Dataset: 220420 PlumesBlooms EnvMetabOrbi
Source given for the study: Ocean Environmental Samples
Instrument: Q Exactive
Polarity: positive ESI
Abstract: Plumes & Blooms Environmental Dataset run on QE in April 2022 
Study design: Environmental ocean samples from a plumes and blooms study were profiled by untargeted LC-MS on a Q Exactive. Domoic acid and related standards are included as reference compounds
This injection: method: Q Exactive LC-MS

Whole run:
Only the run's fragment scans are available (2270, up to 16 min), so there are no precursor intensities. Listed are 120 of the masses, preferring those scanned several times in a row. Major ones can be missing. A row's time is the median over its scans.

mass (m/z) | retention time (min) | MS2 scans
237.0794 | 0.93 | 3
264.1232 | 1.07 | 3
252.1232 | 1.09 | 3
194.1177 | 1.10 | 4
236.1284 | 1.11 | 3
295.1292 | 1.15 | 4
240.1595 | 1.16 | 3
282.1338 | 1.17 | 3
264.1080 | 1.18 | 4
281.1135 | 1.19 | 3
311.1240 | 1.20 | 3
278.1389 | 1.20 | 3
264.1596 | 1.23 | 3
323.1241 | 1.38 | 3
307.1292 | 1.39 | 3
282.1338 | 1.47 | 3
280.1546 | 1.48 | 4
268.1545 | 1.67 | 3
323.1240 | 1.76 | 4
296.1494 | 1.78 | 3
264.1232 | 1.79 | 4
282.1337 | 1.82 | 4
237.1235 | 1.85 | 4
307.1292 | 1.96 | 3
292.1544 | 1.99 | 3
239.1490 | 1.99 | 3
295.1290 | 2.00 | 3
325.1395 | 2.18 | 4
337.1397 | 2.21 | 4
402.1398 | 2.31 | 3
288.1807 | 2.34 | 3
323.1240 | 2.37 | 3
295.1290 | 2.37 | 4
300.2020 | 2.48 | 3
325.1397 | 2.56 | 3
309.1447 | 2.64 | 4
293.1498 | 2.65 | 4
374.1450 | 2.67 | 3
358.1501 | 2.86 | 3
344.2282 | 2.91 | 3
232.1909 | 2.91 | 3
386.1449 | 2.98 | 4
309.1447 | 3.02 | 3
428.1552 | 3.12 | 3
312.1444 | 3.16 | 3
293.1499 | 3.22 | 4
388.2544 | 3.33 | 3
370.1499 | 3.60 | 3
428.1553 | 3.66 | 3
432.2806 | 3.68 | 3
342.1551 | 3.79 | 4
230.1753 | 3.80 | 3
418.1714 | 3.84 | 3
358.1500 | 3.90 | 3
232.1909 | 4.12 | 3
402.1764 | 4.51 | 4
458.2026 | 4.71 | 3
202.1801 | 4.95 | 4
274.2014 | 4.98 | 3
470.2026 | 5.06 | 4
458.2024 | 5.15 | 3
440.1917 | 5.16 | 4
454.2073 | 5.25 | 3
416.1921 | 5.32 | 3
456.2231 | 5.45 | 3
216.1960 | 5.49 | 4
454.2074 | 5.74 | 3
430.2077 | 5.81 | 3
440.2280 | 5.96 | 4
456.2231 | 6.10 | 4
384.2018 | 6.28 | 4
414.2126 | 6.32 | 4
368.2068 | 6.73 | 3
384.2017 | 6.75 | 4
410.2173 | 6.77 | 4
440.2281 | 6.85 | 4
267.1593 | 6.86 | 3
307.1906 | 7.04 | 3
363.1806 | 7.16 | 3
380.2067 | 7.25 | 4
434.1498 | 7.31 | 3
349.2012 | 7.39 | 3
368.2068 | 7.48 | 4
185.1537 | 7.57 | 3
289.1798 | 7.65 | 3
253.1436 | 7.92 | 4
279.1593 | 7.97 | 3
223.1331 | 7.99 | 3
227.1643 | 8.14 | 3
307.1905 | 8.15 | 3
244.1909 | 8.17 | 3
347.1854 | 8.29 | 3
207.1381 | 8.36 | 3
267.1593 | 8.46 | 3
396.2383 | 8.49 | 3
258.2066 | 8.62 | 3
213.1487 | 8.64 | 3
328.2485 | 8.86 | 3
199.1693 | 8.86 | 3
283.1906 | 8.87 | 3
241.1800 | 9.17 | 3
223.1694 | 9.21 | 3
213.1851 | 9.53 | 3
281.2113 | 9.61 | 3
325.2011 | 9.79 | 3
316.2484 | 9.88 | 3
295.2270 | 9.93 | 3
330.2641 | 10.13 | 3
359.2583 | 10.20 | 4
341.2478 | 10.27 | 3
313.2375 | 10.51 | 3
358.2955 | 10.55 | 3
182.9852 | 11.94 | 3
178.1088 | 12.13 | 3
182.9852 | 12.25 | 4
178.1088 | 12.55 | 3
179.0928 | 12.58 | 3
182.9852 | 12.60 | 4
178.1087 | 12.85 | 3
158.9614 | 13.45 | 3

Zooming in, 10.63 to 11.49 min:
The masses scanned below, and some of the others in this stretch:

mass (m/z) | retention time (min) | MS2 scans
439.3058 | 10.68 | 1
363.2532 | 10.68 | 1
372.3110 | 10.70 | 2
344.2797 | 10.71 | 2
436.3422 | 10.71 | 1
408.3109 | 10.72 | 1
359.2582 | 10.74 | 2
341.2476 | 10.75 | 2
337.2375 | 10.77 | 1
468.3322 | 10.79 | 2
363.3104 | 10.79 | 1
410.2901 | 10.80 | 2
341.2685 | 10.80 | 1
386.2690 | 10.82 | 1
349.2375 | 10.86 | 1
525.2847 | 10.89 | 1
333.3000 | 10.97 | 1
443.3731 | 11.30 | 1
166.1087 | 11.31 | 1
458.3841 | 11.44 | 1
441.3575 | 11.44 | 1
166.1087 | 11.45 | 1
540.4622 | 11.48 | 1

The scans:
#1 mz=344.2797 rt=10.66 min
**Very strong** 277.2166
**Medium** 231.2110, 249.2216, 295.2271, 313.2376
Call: The ion is C19H38NO4+. Estimated probability 1.00.
Peak formulas, by exact mass: 313.2376 C18H33O4+ | 295.2271 C18H31O3+ | 277.2166 C18H29O2+ | 249.2216 C17H29O+ | 231.2110 C17H27+

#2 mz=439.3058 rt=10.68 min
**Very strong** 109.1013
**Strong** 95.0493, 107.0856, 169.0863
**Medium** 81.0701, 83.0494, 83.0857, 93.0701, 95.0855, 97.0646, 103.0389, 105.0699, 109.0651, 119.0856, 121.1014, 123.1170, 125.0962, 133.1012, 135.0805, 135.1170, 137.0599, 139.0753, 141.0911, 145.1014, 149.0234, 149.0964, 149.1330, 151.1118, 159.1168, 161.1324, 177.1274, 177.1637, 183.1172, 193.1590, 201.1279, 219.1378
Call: The ion is C25H43O6+. Estimated probability 0.99.
Peak formulas, by exact mass: 219.1378 C14H19O2+ | 201.1279 C14H17O+ | 193.1590 C13H21O+ | 183.1172 C14H15+ | 177.1637 C13H21+ | 177.1274 C12H17O+ | 169.0863 C9H13O3+ | 161.1324 C12H17+ | 159.1168 C12H15+ | 151.1118 C10H15O+ | 149.1330 C11H17+ | 149.0964 C10H13O+ | 149.0234 C8H5O3+ | 141.0911 C8H13O2+ | 139.0753 C8H11O2+ | 137.0599 C8H9O2+ | 135.1170 C10H15+ | 135.0805 C9H11O+ | 125.0962 C8H13O+ | 123.1170 C9H15+ | 119.0856 C9H11+ | 109.1013 C8H13+ | 109.0651 C7H9O+ | 107.0856 C8H11+ | 105.0699 C8H9+ | 103.0389 C4H7O3+ | 97.0646 C6H9O+ | 95.0855 C7H11+ | 95.0493 C6H7O+ | 93.0701 C7H9+ | 83.0857 C6H11+ | 83.0494 C5H7O+ | 81.0701 C6H9+

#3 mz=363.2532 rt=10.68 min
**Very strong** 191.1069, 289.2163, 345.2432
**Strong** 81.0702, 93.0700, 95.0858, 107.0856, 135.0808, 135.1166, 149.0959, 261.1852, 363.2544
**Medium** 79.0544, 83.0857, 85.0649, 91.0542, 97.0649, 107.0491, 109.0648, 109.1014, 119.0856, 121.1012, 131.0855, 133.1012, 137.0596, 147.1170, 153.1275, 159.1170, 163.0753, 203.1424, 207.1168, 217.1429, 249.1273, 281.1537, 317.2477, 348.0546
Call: The ion is C22H35O4+. Estimated probability 0.99.
Peak formulas, by exact mass: 363.2544 C22H35O4+ precursor | 345.2432 C22H33O3+ | 317.2477 C21H33O2+ | 289.2163 C19H29O2+ | 261.1852 C17H25O2+ | 217.1429 C11H21O4+ | 203.1424 C14H19O+ | 191.1069 C12H15O2+ | 163.0753 C10H11O2+ | 159.1170 C12H15+ | 153.1275 C10H17O+ | 149.0959 C10H13O+ | 147.1170 C11H15+ | 137.0596 C8H9O2+ | 135.1166 C10H15+ | 135.0808 C9H11O+ | 131.0855 C10H11+ | 119.0856 C9H11+ | 109.1014 C8H13+ | 109.0648 C7H9O+ | 107.0856 C8H11+ | 107.0491 C7H7O+ | 97.0649 C6H9O+ | 95.0858 C7H11+ | 93.0700 C7H9+ | 91.0542 C7H7+ | 85.0649 C5H9O+ | 83.0857 C6H11+ | 81.0702 C6H9+ | 79.0544 C6H7+

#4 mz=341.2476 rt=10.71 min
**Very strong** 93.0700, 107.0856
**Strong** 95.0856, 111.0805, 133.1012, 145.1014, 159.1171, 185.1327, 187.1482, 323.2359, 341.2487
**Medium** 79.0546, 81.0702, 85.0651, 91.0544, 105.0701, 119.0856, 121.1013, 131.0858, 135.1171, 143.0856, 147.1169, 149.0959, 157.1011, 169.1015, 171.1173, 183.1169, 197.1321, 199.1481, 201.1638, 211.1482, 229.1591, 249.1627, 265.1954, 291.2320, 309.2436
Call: The ion is C23H33O2+. Estimated probability 1.00.
Peak formulas, by exact mass: 341.2487 C23H33O2+ precursor | 291.2320 C19H31O2+ | 265.1954 C20H25+ | 229.1591 C16H21O+ | 211.1482 C16H19+ | 201.1638 C15H21+ | 199.1481 C15H19+ | 197.1321 C15H17+ | 187.1482 C14H19+ | 185.1327 C14H17+ | 183.1169 C14H15+ | 171.1173 C13H15+ | 169.1015 C13H13+ | 159.1171 C12H15+ | 157.1011 C12H13+ | 149.0959 C10H13O+ | 147.1169 C11H15+ | 143.0856 C11H11+ | 135.1171 C10H15+ | 131.0858 C10H11+ | 119.0856 C9H11+ | 111.0805 C7H11O+ | 107.0856 C8H11+ | 105.0701 C8H9+ | 95.0856 C7H11+ | 93.0700 C7H9+ | 91.0544 C7H7+ | 85.0651 C5H9O+ | 81.0702 C6H9+ | 79.0546 C6H7+

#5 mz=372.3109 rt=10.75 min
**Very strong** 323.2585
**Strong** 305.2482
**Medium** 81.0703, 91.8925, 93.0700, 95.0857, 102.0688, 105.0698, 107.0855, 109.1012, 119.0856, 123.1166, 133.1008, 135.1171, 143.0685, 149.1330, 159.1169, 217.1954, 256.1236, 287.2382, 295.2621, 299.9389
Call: Ion C21H42NO4+, likely [M+NH4]+ of C21H38O4; structure open. Estimated probability 0.95.
Peak formulas, by exact mass: 323.2585 C20H35O3+ | 305.2482 C20H33O2+ | 287.2382 C20H31O+ | 159.1169 C12H15+ | 149.1330 C11H17+ | 135.1171 C10H15+ | 123.1166 C9H15+ | 119.0856 C9H11+ | 109.1012 C8H13+ | 107.0855 C8H11+ | 105.0698 C8H9+ | 95.0857 C7H11+ | 93.0700 C7H9+ | 81.0703 C6H9+

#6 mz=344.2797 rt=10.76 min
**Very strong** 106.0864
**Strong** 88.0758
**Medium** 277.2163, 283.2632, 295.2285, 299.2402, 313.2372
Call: The ion is C19H38NO4+. Estimated probability 1.00.
Peak formulas, by exact mass: 313.2372 C18H33O4+ | 283.2632 C18H35O2+ | 277.2163 C18H29O2+

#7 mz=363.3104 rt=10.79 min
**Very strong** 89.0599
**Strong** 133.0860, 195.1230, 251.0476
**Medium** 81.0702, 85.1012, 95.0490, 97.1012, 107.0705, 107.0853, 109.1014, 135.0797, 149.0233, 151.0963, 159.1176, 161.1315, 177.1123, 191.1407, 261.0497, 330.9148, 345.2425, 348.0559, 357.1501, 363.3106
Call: Ion C20H43O5+, likely [M+H]+ of C20H42O5; structure open. Estimated probability 0.95. Likely class: Organooxygen compounds.
Chance of each structure for C20H42O5 [M+H]+: 3,6,9,12-Tetraoxatetracosan-1-ol, CCCCCCCCCCCCOCCOCCOCCOCCO (49%) | 2-[2-[2-[2-(3-methylundecoxy)ethoxy]ethoxy]ethoxy]ethanol, CCCCCCCCC(C)CCOCCOCCOCCOCCO (4%) | not listed (47%)
Peak formulas, by exact mass: 363.3106 C20H43O5+ precursor | 195.1230 C8H19O5+ | 159.1176 C12H15+ | 151.0963 C6H15O4+ | 135.0797 C9H11O+ | 109.1014 C8H13+ | 107.0853 C8H11+ | 107.0705 C4H11O3+ | 97.1012 C7H13+ | 95.0490 C6H7O+ | 85.1012 C6H13+ | 81.0702 C6H9+

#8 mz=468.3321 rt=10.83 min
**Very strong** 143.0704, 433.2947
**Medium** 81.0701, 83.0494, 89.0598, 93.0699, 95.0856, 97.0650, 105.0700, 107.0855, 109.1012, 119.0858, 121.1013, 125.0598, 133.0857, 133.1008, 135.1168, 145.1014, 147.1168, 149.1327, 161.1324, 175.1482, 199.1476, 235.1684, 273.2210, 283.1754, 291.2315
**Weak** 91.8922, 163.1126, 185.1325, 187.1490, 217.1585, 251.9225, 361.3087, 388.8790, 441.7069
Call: Ion C26H46NO6+, likely [M+NH4]+ of C26H42O6; structure open. Estimated probability 0.97.
Peak formulas, by exact mass: 433.2947 C26H41O5+ | 291.2315 C19H31O2+ | 273.2210 C19H29O+ | 217.1585 C15H21O+ | 199.1476 C15H19+ | 187.1490 C14H19+ | 185.1325 C14H17+ | 175.1482 C13H19+ | 163.1126 C11H15O+ | 161.1324 C12H17+ | 149.1327 C11H17+ | 147.1168 C11H15+ | 143.0704 C7H11O3+ | 135.1168 C10H15+ | 125.0598 C7H9O2+ | 119.0858 C9H11+ | 109.1012 C8H13+ | 107.0855 C8H11+ | 105.0700 C8H9+ | 97.0650 C6H9O+ | 95.0856 C7H11+ | 93.0699 C7H9+ | 83.0494 C5H7O+ | 81.0701 C6H9+

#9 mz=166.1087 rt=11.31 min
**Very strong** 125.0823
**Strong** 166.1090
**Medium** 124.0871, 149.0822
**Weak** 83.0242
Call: The ion is C7H12N5+. Estimated probability 1.00.
Peak formulas, by exact mass: 166.1090 C7H12N5+ precursor | 149.0822 C7H9N4+ | 125.0823 C5H9N4+ | 124.0871 C6H10N3+

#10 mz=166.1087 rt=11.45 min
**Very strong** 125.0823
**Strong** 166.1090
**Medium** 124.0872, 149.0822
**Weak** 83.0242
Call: The ion is C7H12N5+. Estimated probability 1.00.
Peak formulas, by exact mass: 166.1090 C7H12N5+ precursor | 149.0822 C7H9N4+ | 125.0823 C5H9N4+ | 124.0872 C6H10N3+

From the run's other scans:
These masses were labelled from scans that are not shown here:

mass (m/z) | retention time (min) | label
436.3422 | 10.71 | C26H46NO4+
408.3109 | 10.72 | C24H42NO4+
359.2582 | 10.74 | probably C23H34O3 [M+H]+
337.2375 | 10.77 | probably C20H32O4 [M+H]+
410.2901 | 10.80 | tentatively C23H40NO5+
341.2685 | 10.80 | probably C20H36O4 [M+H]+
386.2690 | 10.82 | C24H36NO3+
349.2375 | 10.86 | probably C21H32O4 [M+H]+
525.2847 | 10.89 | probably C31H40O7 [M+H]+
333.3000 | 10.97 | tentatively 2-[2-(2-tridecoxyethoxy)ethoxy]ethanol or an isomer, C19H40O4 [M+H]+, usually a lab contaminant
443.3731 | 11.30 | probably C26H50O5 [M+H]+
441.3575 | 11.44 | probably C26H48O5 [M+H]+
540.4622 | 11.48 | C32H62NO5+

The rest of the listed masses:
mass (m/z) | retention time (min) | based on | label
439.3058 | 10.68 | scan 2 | C25H43O6+
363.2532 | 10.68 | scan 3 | C22H35O4+
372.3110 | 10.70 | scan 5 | probably C21H38O4 [M+NH4]+
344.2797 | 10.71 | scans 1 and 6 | C19H38NO4+
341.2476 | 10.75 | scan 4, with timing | probably [M+H-H2O]+ of the molecule that gives 359.2582 (C23H34O3)
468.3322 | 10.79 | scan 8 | probably C26H42O6 [M+NH4]+
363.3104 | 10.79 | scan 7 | probably C20H42O5 [M+H]+
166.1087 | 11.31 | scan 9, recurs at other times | C7H12N5+ (perhaps background, or a peak's tail)
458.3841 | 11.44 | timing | probably [M+NH4]+ of the molecule that gives 441.3575 (C26H48O5)
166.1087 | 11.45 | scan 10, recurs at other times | C7H12N5+ (perhaps background, or a peak's tail)

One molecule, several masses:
- At 10.74 min, 2 masses probably come from one molecule, C23H34O3: 359.2582 [M+H]+ and 341.2476 [M+H-H2O]+.
- At 11.44 min, 2 masses probably come from one molecule, C26H48O5: 441.3575 [M+H]+ and 458.3841 [M+NH4]+.